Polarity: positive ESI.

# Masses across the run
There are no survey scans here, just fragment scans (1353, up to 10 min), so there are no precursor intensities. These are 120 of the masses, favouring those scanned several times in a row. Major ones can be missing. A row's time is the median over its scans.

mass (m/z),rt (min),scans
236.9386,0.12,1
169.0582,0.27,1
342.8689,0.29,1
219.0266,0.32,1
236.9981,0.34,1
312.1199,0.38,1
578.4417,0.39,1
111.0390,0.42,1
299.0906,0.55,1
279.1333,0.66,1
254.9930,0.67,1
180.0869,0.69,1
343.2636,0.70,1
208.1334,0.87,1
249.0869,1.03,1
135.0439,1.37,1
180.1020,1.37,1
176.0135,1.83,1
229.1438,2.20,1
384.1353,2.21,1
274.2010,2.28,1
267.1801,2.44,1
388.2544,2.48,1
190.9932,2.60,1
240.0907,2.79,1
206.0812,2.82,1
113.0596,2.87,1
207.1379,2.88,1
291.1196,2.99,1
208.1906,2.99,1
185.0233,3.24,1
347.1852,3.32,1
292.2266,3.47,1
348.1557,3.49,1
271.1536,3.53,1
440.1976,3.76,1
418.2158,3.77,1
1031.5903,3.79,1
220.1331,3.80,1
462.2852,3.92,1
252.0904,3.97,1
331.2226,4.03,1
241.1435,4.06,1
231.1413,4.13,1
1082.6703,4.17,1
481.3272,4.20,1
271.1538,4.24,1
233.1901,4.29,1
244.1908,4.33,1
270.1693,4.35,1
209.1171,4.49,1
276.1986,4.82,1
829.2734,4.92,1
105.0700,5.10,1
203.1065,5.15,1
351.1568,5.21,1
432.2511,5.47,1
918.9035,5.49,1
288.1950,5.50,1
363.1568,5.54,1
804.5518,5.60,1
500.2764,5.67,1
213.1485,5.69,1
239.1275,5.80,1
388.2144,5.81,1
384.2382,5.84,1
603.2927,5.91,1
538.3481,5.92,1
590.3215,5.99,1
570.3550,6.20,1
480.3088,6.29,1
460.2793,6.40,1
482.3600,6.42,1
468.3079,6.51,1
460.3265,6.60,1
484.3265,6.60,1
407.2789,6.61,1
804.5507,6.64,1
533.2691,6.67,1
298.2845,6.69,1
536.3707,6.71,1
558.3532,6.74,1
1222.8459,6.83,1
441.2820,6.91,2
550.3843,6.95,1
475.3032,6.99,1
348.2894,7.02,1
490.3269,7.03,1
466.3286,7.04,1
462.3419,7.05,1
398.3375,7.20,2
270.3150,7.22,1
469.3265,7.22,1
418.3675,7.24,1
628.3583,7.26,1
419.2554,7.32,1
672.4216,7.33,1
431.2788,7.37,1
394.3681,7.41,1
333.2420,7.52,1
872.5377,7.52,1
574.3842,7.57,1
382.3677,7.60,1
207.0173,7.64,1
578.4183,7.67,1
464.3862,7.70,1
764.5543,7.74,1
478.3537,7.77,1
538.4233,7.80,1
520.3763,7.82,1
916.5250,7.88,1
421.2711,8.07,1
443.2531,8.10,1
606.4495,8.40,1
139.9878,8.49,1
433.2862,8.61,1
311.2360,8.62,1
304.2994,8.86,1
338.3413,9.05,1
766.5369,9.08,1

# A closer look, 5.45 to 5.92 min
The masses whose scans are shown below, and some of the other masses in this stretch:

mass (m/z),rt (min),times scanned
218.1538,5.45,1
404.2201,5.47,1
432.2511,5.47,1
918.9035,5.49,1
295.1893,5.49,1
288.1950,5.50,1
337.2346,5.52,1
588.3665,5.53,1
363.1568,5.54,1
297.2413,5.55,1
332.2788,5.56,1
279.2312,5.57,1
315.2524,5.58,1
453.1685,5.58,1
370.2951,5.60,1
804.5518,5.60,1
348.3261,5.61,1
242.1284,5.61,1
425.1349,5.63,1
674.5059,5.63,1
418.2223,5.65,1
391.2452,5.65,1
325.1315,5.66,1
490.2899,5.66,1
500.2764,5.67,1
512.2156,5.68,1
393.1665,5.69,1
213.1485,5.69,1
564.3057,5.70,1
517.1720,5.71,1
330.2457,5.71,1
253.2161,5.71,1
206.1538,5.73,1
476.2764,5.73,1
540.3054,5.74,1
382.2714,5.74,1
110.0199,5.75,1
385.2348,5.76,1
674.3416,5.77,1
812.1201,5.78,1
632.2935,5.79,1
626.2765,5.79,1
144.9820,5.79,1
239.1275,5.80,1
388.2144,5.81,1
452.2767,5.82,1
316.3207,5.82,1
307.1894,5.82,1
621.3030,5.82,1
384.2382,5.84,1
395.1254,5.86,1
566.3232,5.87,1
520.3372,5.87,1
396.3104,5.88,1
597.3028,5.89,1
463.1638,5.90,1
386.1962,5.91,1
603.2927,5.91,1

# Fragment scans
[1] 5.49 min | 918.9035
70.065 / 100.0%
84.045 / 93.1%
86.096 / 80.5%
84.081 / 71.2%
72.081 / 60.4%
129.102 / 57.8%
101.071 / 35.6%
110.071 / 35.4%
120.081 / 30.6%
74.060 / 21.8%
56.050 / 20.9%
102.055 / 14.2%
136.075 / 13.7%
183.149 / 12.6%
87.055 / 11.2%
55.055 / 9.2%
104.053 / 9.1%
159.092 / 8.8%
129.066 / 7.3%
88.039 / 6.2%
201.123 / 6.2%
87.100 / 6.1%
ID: Small ions: 159.092 C10H11N2+, 129.102 C6H13N2O+, 129.066 C5H9N2O2+, 120.081 C8H10N+, 110.071 C5H8N3+, 102.055 C4H8NO2+, 101.071 C4H9N2O+, 88.039 C3H6NO2+, 87.055 C3H7N2O+, 86.096 C5H12N+, 84.081 C5H10N+, 84.045 C4H6NO+, 74.060 C3H8NO+, 72.081 C4H10N+, 70.065 C4H8N+, 56.050 C3H6N+, 55.055 C4H7+. Possible markers: 120.081 (phenylalanine immonium), 110.071 (histidine immonium), 86.096 (leucine or isoleucine immonium).

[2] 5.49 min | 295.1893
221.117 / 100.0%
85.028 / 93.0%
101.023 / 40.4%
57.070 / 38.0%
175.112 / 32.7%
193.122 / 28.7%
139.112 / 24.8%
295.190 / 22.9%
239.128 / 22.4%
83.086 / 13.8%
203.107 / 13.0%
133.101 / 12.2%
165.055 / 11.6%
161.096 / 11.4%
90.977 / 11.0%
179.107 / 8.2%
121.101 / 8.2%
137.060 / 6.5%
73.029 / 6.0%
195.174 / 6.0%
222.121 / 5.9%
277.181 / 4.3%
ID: C17H27O4+; most likely C17H26O4 as [M+H]+. No structure assigned.
Assigned peaks:
  m/z 57.070 C4H9+
  m/z 73.029 C3H5O2+
  m/z 83.086 C6H11+
  m/z 85.028 C4H5O2+
  m/z 101.023 C4H5O3+
  m/z 121.101 C9H13+
  m/z 133.101 C10H13+
  m/z 137.060 C8H9O2+
  m/z 139.112 C9H15O+
  m/z 161.096 C11H13O+
  m/z 165.055 C9H9O3+
  m/z 175.112 C12H15O+
  m/z 179.107 C11H15O2+
  m/z 193.122 C12H17O2+
  m/z 195.174 C13H23O+
  m/z 221.117 C13H17O3+
  m/z 239.128 C13H19O4+
  m/z 277.181 C17H25O3+
  m/z 295.190 C17H27O4+ precursor

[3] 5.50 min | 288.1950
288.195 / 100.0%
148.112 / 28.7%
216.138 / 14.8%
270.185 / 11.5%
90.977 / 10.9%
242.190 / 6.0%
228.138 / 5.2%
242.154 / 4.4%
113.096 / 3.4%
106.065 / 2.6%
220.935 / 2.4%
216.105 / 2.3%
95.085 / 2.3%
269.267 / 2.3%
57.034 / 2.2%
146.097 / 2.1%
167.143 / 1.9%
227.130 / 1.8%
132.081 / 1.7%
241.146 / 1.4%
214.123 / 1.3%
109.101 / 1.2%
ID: Level 4: C18H26NO2+.
Assigned peaks:
  m/z 57.034 C3H5O+
  m/z 95.085 C7H11+
  m/z 106.065 C7H8N+
  m/z 109.101 C8H13+
  m/z 113.096 C7H13O+
  m/z 132.081 C9H10N+
  m/z 146.097 C10H12N+
  m/z 148.112 C10H14N+
  m/z 167.143 C11H19O+
  m/z 214.123 C14H16NO+
  m/z 216.138 C14H18NO+
  m/z 228.138 C15H18NO+
  m/z 242.154 C16H20NO+
  m/z 242.190 C17H24N+
  m/z 270.185 C18H24NO+
  m/z 288.195 C18H26NO2+ precursor

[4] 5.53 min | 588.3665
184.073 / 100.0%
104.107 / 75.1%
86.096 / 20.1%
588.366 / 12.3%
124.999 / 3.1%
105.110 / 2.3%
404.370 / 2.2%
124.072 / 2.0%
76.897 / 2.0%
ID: Lipid PC 22:3 (C30H54NO8P, [M+H]+); chains and positions are not fixed.
Assigned peaks:
  m/z 86.096 C5H12N+
  m/z 104.107 C5H14NO+
  m/z 184.073 C5H15NO4P+
  m/z 588.366 C30H55NO8P+ precursor

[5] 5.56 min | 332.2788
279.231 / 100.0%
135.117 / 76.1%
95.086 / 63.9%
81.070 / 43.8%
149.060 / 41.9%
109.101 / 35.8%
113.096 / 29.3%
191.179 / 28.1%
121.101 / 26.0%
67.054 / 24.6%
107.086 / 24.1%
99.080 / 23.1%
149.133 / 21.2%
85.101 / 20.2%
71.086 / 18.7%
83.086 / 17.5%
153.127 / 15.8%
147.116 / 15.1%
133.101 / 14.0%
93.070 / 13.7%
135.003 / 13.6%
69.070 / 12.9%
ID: C18H38NO4+; most likely C18H34O4 as [M+NH4]+. No structure assigned.
Assigned peaks:
  m/z 67.054 C5H7+
  m/z 69.070 C5H9+
  m/z 71.086 C5H11+
  m/z 81.070 C6H9+
  m/z 83.086 C6H11+
  m/z 85.101 C6H13+
  m/z 93.070 C7H9+
  m/z 95.086 C7H11+
  m/z 99.080 C6H11O+
  m/z 107.086 C8H11+
  m/z 109.101 C8H13+
  m/z 113.096 C7H13O+
  m/z 121.101 C9H13+
  m/z 133.101 C10H13+
  m/z 135.117 C10H15+
  m/z 147.116 C11H15+
  m/z 149.133 C11H17+
  m/z 153.127 C10H17O+
  m/z 279.231 C18H31O2+

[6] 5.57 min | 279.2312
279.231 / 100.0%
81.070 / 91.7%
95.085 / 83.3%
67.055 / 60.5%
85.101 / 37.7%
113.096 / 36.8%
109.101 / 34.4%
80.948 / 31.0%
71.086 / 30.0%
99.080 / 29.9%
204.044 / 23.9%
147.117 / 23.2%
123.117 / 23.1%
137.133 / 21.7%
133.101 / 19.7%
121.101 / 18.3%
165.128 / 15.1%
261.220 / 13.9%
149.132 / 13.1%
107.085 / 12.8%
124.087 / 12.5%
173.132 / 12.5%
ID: Elutes with scan 5, and the two masses fit one molecule, C18H34O4, as [M+NH4]+ there and [M+H-2H2O]+ here. The ion is then C18H31O2+.
Assigned peaks:
  m/z 67.055 C5H7+
  m/z 71.086 C5H11+
  m/z 81.070 C6H9+
  m/z 85.101 C6H13+
  m/z 95.085 C7H11+
  m/z 99.080 C6H11O+
  m/z 107.085 C8H11+
  m/z 109.101 C8H13+
  m/z 113.096 C7H13O+
  m/z 121.101 C9H13+
  m/z 123.117 C9H15+
  m/z 133.101 C10H13+
  m/z 137.133 C10H17+
  m/z 147.117 C11H15+
  m/z 149.132 C11H17+
  m/z 165.128 C11H17O+
  m/z 279.231 C18H31O2+ precursor

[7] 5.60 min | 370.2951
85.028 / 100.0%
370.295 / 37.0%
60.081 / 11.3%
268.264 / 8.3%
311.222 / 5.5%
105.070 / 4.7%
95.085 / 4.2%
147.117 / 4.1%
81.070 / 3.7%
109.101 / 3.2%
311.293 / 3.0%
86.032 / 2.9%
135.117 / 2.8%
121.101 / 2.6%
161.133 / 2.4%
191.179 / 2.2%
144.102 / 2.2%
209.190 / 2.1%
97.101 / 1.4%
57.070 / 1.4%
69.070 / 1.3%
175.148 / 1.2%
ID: CAR 14:1, C21H39NO4, [M+H]+; acylcarnitine by its class-specific fragments.
Assigned peaks:
  m/z 60.081 C3H10N+
  m/z 85.028 C4H5O2+
  m/z 95.085 C7H11+
  m/z 105.070 C8H9+
  m/z 147.117 C11H15+
  m/z 268.264 C17H34NO+
  m/z 311.222 C18H31O4+
  m/z 370.295 C21H40NO4+ precursor

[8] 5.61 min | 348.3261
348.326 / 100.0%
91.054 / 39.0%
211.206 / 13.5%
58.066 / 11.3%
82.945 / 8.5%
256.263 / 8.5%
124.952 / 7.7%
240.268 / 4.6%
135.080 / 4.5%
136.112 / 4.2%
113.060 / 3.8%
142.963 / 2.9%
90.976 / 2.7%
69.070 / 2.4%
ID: The ion is C23H42NO+. Likely class: Benzene and substituted derivatives.
Assigned peaks:
  m/z 58.066 C3H8N+
  m/z 69.070 C5H9+
  m/z 91.054 C7H7+
  m/z 135.080 C9H11O+
  m/z 136.112 C9H14N+
  m/z 211.206 C14H27O+
  m/z 240.268 C16H34N+
  m/z 256.263 C16H34NO+
  m/z 348.326 C23H42NO+ precursor

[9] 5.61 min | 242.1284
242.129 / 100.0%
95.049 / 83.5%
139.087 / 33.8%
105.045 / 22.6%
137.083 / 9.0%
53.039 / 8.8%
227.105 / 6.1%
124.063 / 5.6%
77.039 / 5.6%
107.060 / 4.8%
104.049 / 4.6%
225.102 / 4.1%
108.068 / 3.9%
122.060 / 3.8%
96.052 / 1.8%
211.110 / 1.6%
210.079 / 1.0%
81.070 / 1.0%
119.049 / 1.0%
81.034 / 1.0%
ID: C14H16N3O+; most likely C14H15N3O as [M+H]+. No structure assigned.
Assigned peaks:
  m/z 53.039 C4H5+
  m/z 77.039 C6H5+
  m/z 95.049 C6H7O+
  m/z 104.049 C7H6N+
  m/z 105.045 C6H5N2+
  m/z 107.060 C6H7N2+
  m/z 122.060 C7H8NO+
  m/z 137.083 C8H11NO+•
  m/z 139.087 C7H11N2O+
  m/z 225.102 C14H13N2O+
  m/z 242.129 C14H16N3O+ precursor
Structure candidates for C14H15N3O [M+H]+, most likely first:
  2-methoxy-5-methyl-4-phenyldiazenylaniline, COc1cc(N=Nc2ccccc2)c(C)cc1N, p=46%
  5-methoxy-2-methyl-4-phenyldiazenylaniline, COc1cc(N)c(C)cc1N=Nc1ccccc1, p=9%
  5-methoxy-2-methyl-3-phenyldiazenylaniline, COc1cc(N)c(C)c(N=Nc2ccccc2)c1, p=4%
  other, p=41%

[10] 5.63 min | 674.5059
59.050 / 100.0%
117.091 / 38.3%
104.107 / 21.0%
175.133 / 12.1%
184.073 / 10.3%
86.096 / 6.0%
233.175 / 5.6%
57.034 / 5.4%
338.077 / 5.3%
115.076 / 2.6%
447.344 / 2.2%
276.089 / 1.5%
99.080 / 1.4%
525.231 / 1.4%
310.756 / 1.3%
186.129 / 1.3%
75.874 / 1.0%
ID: The ion is C33H72NO12+.
Assigned peaks:
  m/z 57.034 C3H5O+
  m/z 59.050 C3H7O+
  m/z 117.091 C6H13O2+
  m/z 175.133 C9H19O3+
  m/z 233.175 C12H25O4+

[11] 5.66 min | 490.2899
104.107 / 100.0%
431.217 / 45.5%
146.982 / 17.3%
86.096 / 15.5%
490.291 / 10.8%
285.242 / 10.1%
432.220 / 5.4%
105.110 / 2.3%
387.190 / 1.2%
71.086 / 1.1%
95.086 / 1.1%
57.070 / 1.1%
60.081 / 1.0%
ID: C22H46NO7P, seen as [M+Na]+: LPC 14:0. Branching and the place of the chain on the backbone are not determined.
Assigned peaks:
  m/z 86.096 C5H12N+
  m/z 104.107 C5H14NO+
  m/z 146.982 C2H5NaO4P+
  m/z 285.242 C17H33O3+
  m/z 387.190 C17H33NaO6P+
  m/z 431.217 C19H37NaO7P+
  m/z 490.291 C22H46NNaO7P+ precursor

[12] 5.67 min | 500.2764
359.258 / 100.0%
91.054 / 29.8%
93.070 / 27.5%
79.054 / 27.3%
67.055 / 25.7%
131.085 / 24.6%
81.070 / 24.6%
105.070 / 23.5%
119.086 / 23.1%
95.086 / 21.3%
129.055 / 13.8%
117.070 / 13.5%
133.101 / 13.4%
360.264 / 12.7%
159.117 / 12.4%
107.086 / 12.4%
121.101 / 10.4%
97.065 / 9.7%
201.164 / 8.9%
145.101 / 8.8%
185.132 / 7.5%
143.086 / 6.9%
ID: LPE 20:5, C25H42NO7P, [M+H]+; lysophosphatidylethanolamine by its class-specific fragments.
Assigned peaks:
  m/z 67.055 C5H7+
  m/z 79.054 C6H7+
  m/z 81.070 C6H9+
  m/z 91.054 C7H7+
  m/z 93.070 C7H9+
  m/z 95.086 C7H11+
  m/z 97.065 C6H9O+
  m/z 105.070 C8H9+
  m/z 107.086 C8H11+
  m/z 117.070 C9H9+
  m/z 119.086 C9H11+
  m/z 121.101 C9H13+
  m/z 129.055 C6H9O3+
  m/z 131.085 C10H11+
  m/z 133.101 C10H13+
  m/z 143.086 C11H11+
  m/z 145.101 C11H13+
  m/z 159.117 C12H15+
  m/z 185.132 C14H17+
  m/z 201.164 C15H21+
  m/z 359.258 C23H35O3+

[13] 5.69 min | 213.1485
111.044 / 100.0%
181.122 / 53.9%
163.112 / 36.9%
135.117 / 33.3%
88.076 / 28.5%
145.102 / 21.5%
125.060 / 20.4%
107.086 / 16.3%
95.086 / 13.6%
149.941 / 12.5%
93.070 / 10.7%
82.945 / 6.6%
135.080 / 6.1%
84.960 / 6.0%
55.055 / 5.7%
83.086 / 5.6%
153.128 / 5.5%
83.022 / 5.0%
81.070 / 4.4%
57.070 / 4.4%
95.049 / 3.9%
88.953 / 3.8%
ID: C12H21O3+; most likely C12H20O3 as [M+H]+. No structure assigned.
Assigned peaks:
  m/z 55.055 C4H7+
  m/z 57.070 C4H9+
  m/z 81.070 C6H9+
  m/z 83.086 C6H11+
  m/z 93.070 C7H9+
  m/z 95.086 C7H11+
  m/z 107.086 C8H11+
  m/z 111.044 C6H7O2+
  m/z 125.060 C7H9O2+
  m/z 135.080 C9H11O+
  m/z 135.117 C10H15+
  m/z 145.102 C11H13+
  m/z 153.128 C10H17O+
  m/z 163.112 C11H15O+
  m/z 181.122 C11H17O2+
Structure candidates for C12H20O3 [M+H]+, most likely first:
  3-hexylidene-4-methoxy-5-methyloxolan-2-one, CCCCCC=C1C(=O)OC(C)C1OC, p=6%
  3-hexan-2-yl-4-(methoxymethyl)-2H-furan-5-one, CCCCC(C)C1=C(COC)C(=O)OC1, p=4%
  5-methoxy-3,4-dimethyl-5-pentylfuran-2-one, CCCCCC1(OC)OC(=O)C(C)=C1C, p=4%
  other, p=86%

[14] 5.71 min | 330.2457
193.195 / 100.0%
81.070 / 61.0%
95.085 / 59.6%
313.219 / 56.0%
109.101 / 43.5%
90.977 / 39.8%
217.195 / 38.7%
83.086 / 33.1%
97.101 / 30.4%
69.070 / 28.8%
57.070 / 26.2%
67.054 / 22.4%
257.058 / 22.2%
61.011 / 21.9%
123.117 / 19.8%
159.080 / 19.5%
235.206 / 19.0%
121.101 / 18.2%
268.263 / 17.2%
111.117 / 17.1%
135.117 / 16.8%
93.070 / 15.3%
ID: Formula C18H35NO2S ([M+H]+), rings plus double bonds: 2. No structure assigned.
Assigned peaks:
  m/z 57.070 C4H9+
  m/z 61.011 C2H5S+
  m/z 67.054 C5H7+
  m/z 69.070 C5H9+
  m/z 81.070 C6H9+
  m/z 83.086 C6H11+
  m/z 93.070 C7H9+
  m/z 95.085 C7H11+
  m/z 97.101 C7H13+
  m/z 109.101 C8H13+
  m/z 111.117 C8H15+
  m/z 121.101 C9H13+
  m/z 123.117 C9H15+
  m/z 135.117 C10H15+
  m/z 193.195 C14H25+
  m/z 217.195 C16H25+
  m/z 235.206 C16H27O+
  m/z 268.263 C17H34NO+
  m/z 313.219 C18H33O2S+

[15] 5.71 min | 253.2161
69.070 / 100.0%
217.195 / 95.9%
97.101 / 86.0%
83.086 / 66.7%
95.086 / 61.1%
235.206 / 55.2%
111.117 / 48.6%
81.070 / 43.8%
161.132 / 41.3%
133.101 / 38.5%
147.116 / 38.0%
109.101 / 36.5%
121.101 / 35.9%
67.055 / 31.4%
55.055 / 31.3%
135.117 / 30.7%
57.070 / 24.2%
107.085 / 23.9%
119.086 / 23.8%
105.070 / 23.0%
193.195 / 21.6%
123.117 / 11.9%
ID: The ion is C16H29O2+. Likely class: Fatty Acyls.
Assigned peaks:
  m/z 55.055 C4H7+
  m/z 57.070 C4H9+
  m/z 67.055 C5H7+
  m/z 69.070 C5H9+
  m/z 81.070 C6H9+
  m/z 83.086 C6H11+
  m/z 95.086 C7H11+
  m/z 97.101 C7H13+
  m/z 105.070 C8H9+
  m/z 107.085 C8H11+
  m/z 109.101 C8H13+
  m/z 111.117 C8H15+
  m/z 119.086 C9H11+
  m/z 121.101 C9H13+
  m/z 123.117 C9H15+
  m/z 133.101 C10H13+
  m/z 135.117 C10H15+
  m/z 193.195 C14H25+
  m/z 217.195 C16H25+
  m/z 235.206 C16H27O+

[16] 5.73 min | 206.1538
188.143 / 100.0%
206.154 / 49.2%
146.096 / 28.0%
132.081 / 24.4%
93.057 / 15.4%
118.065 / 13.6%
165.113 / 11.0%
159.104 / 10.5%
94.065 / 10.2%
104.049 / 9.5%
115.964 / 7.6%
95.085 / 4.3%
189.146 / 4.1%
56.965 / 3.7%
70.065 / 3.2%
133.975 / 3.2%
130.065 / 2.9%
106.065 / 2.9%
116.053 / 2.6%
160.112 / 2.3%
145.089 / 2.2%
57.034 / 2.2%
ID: C13H20NO+; most likely C13H19NO as [M+H]+. No structure assigned.
Assigned peaks:
  m/z 93.057 C6H7N+•
  m/z 94.065 C6H8N+
  m/z 95.085 C7H11+
  m/z 104.049 C7H6N+
  m/z 118.065 C8H8N+
  m/z 132.081 C9H10N+
  m/z 146.096 C10H12N+
  m/z 159.104 C11H13N+•
  m/z 188.143 C13H18N+
  m/z 206.154 C13H20NO+ precursor

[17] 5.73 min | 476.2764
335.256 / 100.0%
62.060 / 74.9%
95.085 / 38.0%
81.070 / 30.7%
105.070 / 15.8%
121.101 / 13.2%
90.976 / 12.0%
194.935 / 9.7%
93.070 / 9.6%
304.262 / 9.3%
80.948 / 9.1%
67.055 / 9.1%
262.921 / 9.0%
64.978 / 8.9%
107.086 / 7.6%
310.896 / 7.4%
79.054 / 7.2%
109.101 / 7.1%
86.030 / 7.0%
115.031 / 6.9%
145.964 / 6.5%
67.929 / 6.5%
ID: lysophosphatidylethanolamine; LPE 18:3; C23H42NO7P; [M+H]+.
Assigned peaks:
  m/z 62.060 C2H8NO+
  m/z 67.055 C5H7+
  m/z 79.054 C6H7+
  m/z 81.070 C6H9+
  m/z 93.070 C7H9+
  m/z 95.085 C7H11+
  m/z 105.070 C8H9+
  m/z 107.086 C8H11+
  m/z 109.101 C8H13+
  m/z 121.101 C9H13+
  m/z 145.964 C3HNO4P+

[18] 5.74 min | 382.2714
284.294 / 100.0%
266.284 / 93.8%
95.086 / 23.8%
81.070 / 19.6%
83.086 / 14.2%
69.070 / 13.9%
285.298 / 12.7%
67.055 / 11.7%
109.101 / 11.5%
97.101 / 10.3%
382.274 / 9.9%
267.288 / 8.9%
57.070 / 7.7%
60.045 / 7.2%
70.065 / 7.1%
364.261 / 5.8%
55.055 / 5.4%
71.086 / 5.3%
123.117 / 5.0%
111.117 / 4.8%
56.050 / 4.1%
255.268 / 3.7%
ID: Level 3: C18H40NO5P | [M+H]+ | SPBP 18:0;O2 or isomer. The places of the oxygens and of any double bond are not determined.
Assigned peaks:
  m/z 60.045 C2H6NO+
  m/z 81.070 C6H9+
  m/z 95.086 C7H11+
  m/z 111.117 C8H15+
  m/z 255.268 C17H35O+
  m/z 284.294 C18H38NO+
  m/z 364.261 C18H39NO4P+
  m/z 382.274 C18H41NO5P+ precursor

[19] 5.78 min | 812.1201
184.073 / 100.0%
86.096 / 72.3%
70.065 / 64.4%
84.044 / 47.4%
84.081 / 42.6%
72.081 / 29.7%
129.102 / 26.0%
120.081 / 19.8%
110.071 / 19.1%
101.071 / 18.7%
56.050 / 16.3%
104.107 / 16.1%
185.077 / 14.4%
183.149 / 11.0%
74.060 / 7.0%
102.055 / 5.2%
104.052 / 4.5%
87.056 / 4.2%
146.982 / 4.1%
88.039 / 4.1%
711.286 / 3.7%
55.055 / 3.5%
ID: Small ions: 129.102 C6H13N2O+, 120.081 C8H10N+, 110.071 C5H8N3+, 104.107 C5H14NO+, 102.055 C4H8NO2+, 101.071 C4H9N2O+, 86.096 C5H12N+, 84.081 C5H10N+, 84.044 C4H6NO+, 74.060 C3H8NO+, 72.081 C4H10N+, 70.065 C4H8N+, 56.050 C3H6N+. Possible markers: 120.081 (phenylalanine immonium), 110.071 (histidine immonium), 104.107 (choline).

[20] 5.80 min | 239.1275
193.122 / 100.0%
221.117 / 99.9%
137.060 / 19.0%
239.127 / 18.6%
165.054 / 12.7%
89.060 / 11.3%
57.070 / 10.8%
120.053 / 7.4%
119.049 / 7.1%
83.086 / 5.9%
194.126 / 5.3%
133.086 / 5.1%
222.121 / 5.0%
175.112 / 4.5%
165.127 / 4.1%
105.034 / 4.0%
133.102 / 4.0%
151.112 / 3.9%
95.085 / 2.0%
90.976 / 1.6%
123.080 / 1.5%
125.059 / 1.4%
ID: C13H19O4+; most likely C13H18O4 as [M+H]+. No structure assigned.
Assigned peaks:
  m/z 57.070 C4H9+
  m/z 83.086 C6H11+
  m/z 89.060 C4H9O2+
  m/z 105.034 C7H5O+
  m/z 119.049 C8H7O+
  m/z 133.086 C6H13O3+
  m/z 137.060 C8H9O2+
  m/z 165.054 C9H9O3+
  m/z 165.127 C11H17O+
  m/z 175.112 C12H15O+
  m/z 193.122 C12H17O2+
  m/z 221.117 C13H17O3+
  m/z 239.127 C13H19O4+ precursor

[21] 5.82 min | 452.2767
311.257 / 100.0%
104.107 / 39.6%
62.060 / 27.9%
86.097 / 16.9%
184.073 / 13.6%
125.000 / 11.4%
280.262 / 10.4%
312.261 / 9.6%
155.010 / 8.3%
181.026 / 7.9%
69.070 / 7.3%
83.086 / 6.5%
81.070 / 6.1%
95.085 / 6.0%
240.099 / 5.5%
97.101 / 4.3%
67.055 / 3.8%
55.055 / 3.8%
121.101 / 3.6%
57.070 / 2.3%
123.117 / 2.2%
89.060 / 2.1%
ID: The ion is C21H43NO7P+. Likely class: Glycerophospholipids.
Assigned peaks:
  m/z 62.060 C2H8NO+
  m/z 69.070 C5H9+
  m/z 81.070 C6H9+
  m/z 83.086 C6H11+
  m/z 86.097 C5H12N+
  m/z 95.085 C7H11+
  m/z 97.101 C7H13+
  m/z 104.107 C5H14NO+
  m/z 125.000 C2H6O4P+
  m/z 155.010 C3H8O5P+
  m/z 181.026 C5H10O5P+
  m/z 184.073 C5H15NO4P+
  m/z 240.099 C8H19NO5P+
  m/z 280.262 C18H34NO+
  m/z 311.257 C19H35O3+

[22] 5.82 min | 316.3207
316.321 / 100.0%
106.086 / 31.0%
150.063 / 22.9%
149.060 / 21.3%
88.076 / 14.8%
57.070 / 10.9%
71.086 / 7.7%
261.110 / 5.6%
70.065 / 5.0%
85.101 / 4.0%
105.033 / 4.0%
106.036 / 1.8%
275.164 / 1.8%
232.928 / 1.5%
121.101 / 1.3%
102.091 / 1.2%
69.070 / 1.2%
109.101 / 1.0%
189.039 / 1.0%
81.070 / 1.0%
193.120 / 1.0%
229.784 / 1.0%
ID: The ion is C19H42NO2+.
Assigned peaks:
  m/z 57.070 C4H9+
  m/z 71.086 C5H11+
  m/z 85.101 C6H13+
  m/z 121.101 C9H13+
  m/z 316.321 C19H42NO2+ precursor

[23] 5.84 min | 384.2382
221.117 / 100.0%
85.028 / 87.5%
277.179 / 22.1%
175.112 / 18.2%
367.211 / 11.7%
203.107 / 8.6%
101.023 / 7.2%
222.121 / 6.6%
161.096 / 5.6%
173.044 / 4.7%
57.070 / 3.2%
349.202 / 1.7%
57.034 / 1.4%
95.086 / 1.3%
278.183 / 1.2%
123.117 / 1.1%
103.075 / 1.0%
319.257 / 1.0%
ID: Ion formula probably C20H34NO6+.
Assigned peaks:
  m/z 85.028 C4H5O2+
  m/z 101.023 C4H5O3+
  m/z 161.096 C11H13O+
  m/z 173.044 C7H9O5+
  m/z 175.112 C12H15O+
  m/z 203.107 C13H15O2+
  m/z 221.117 C13H17O3+
  m/z 277.179 C17H25O3+
  m/z 367.211 C20H31O6+

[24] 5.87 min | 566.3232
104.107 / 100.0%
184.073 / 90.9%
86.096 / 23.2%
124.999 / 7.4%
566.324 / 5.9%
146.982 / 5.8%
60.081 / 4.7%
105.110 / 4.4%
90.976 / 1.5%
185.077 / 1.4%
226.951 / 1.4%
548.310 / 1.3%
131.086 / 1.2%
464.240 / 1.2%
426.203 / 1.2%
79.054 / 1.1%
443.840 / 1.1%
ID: The ion is C28H50NNaO7P+.
Assigned peaks:
  m/z 60.081 C3H10N+
  m/z 86.096 C5H12N+
  m/z 104.107 C5H14NO+
  m/z 146.982 C2H5NaO4P+
  m/z 566.324 C28H50NNaO7P+ precursor

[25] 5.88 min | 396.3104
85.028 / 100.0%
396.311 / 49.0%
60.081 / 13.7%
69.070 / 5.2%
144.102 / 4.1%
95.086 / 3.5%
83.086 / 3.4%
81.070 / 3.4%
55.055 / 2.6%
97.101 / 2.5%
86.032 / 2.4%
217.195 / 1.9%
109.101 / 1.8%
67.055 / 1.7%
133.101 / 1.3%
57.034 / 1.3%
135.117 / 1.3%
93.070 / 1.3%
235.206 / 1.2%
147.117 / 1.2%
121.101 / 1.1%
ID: [M+H]+ of CAR 16:2, C23H41NO4 (rule-based lipid annotation).
Assigned peaks:
  m/z 60.081 C3H10N+
  m/z 69.070 C5H9+
  m/z 85.028 C4H5O2+
  m/z 144.102 C7H14NO2+
  m/z 396.311 C23H42NO4+ precursor

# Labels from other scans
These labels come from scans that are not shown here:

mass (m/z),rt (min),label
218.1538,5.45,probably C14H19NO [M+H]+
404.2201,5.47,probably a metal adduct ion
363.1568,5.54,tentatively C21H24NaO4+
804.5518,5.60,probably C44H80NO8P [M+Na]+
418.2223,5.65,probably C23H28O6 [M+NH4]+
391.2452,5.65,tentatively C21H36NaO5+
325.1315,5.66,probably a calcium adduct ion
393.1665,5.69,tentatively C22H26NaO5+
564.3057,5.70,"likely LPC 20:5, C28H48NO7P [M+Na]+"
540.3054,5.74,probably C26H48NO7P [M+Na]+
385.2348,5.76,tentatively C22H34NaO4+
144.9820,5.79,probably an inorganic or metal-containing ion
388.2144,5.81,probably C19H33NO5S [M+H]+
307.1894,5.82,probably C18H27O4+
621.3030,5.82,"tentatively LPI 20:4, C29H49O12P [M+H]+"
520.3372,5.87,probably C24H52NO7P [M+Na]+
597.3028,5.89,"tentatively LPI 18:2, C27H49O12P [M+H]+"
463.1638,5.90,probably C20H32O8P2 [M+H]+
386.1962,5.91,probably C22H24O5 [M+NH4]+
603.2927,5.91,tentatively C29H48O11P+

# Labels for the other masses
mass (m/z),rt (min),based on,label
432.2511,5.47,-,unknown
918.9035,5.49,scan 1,unknown
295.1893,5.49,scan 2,probably C17H26O4 [M+H]+
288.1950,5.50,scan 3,C18H26NO2+
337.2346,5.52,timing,probably [M+Na]+ of the molecule that gives 332.2788 (C18H34O4)
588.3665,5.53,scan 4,"PC 22:3, C30H54NO8P [M+H]+"
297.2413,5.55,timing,probably [M+H-H2O]+ of the molecule that gives 332.2788 (C18H34O4)
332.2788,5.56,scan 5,probably C18H34O4 [M+NH4]+
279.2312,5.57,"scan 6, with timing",probably [M+H-2H2O]+ of the molecule that gives 332.2788 (C18H34O4)
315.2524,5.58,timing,probably [M+H]+ of the molecule that gives 332.2788 (C18H34O4)
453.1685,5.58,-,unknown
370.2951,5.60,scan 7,"CAR 14:1, C21H39NO4 [M+H]+"
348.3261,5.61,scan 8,C23H42NO+
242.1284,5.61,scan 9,probably C14H15N3O [M+H]+
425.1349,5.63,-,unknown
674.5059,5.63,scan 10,C33H72NO12+
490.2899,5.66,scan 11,"putatively LPC 14:0, C22H46NO7P [M+Na]+"
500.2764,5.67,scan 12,"LPE 20:5, C25H42NO7P [M+H]+"
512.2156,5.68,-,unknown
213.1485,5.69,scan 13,probably C12H20O3 [M+H]+
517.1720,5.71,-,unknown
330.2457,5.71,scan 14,probably C18H35NO2S [M+H]+
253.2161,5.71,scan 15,C16H29O2+
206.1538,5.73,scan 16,probably C13H19NO [M+H]+
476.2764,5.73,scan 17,"LPE 18:3, C23H42NO7P [M+H]+"
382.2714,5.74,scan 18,"tentatively SPBP 18:0;O2 or an isomer, C18H40NO5P [M+H]+"
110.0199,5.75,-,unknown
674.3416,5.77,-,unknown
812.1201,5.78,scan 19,unknown
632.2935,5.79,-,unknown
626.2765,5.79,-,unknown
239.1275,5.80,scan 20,probably C13H18O4 [M+H]+
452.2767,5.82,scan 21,C21H43NO7P+
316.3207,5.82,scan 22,C19H42NO2+
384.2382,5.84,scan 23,tentatively C20H34NO6+
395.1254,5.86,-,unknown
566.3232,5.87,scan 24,C28H50NNaO7P+
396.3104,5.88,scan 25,"CAR 16:2, C23H41NO4 [M+H]+"

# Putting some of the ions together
- At 5.56 min, 5 masses probably come from one molecule, C18H34O4: 332.2788 [M+NH4]+, 315.2524 [M+H]+, 337.2346 [M+Na]+, 297.2413 [M+H-H2O]+ and 279.2312 [M+H-2H2O]+.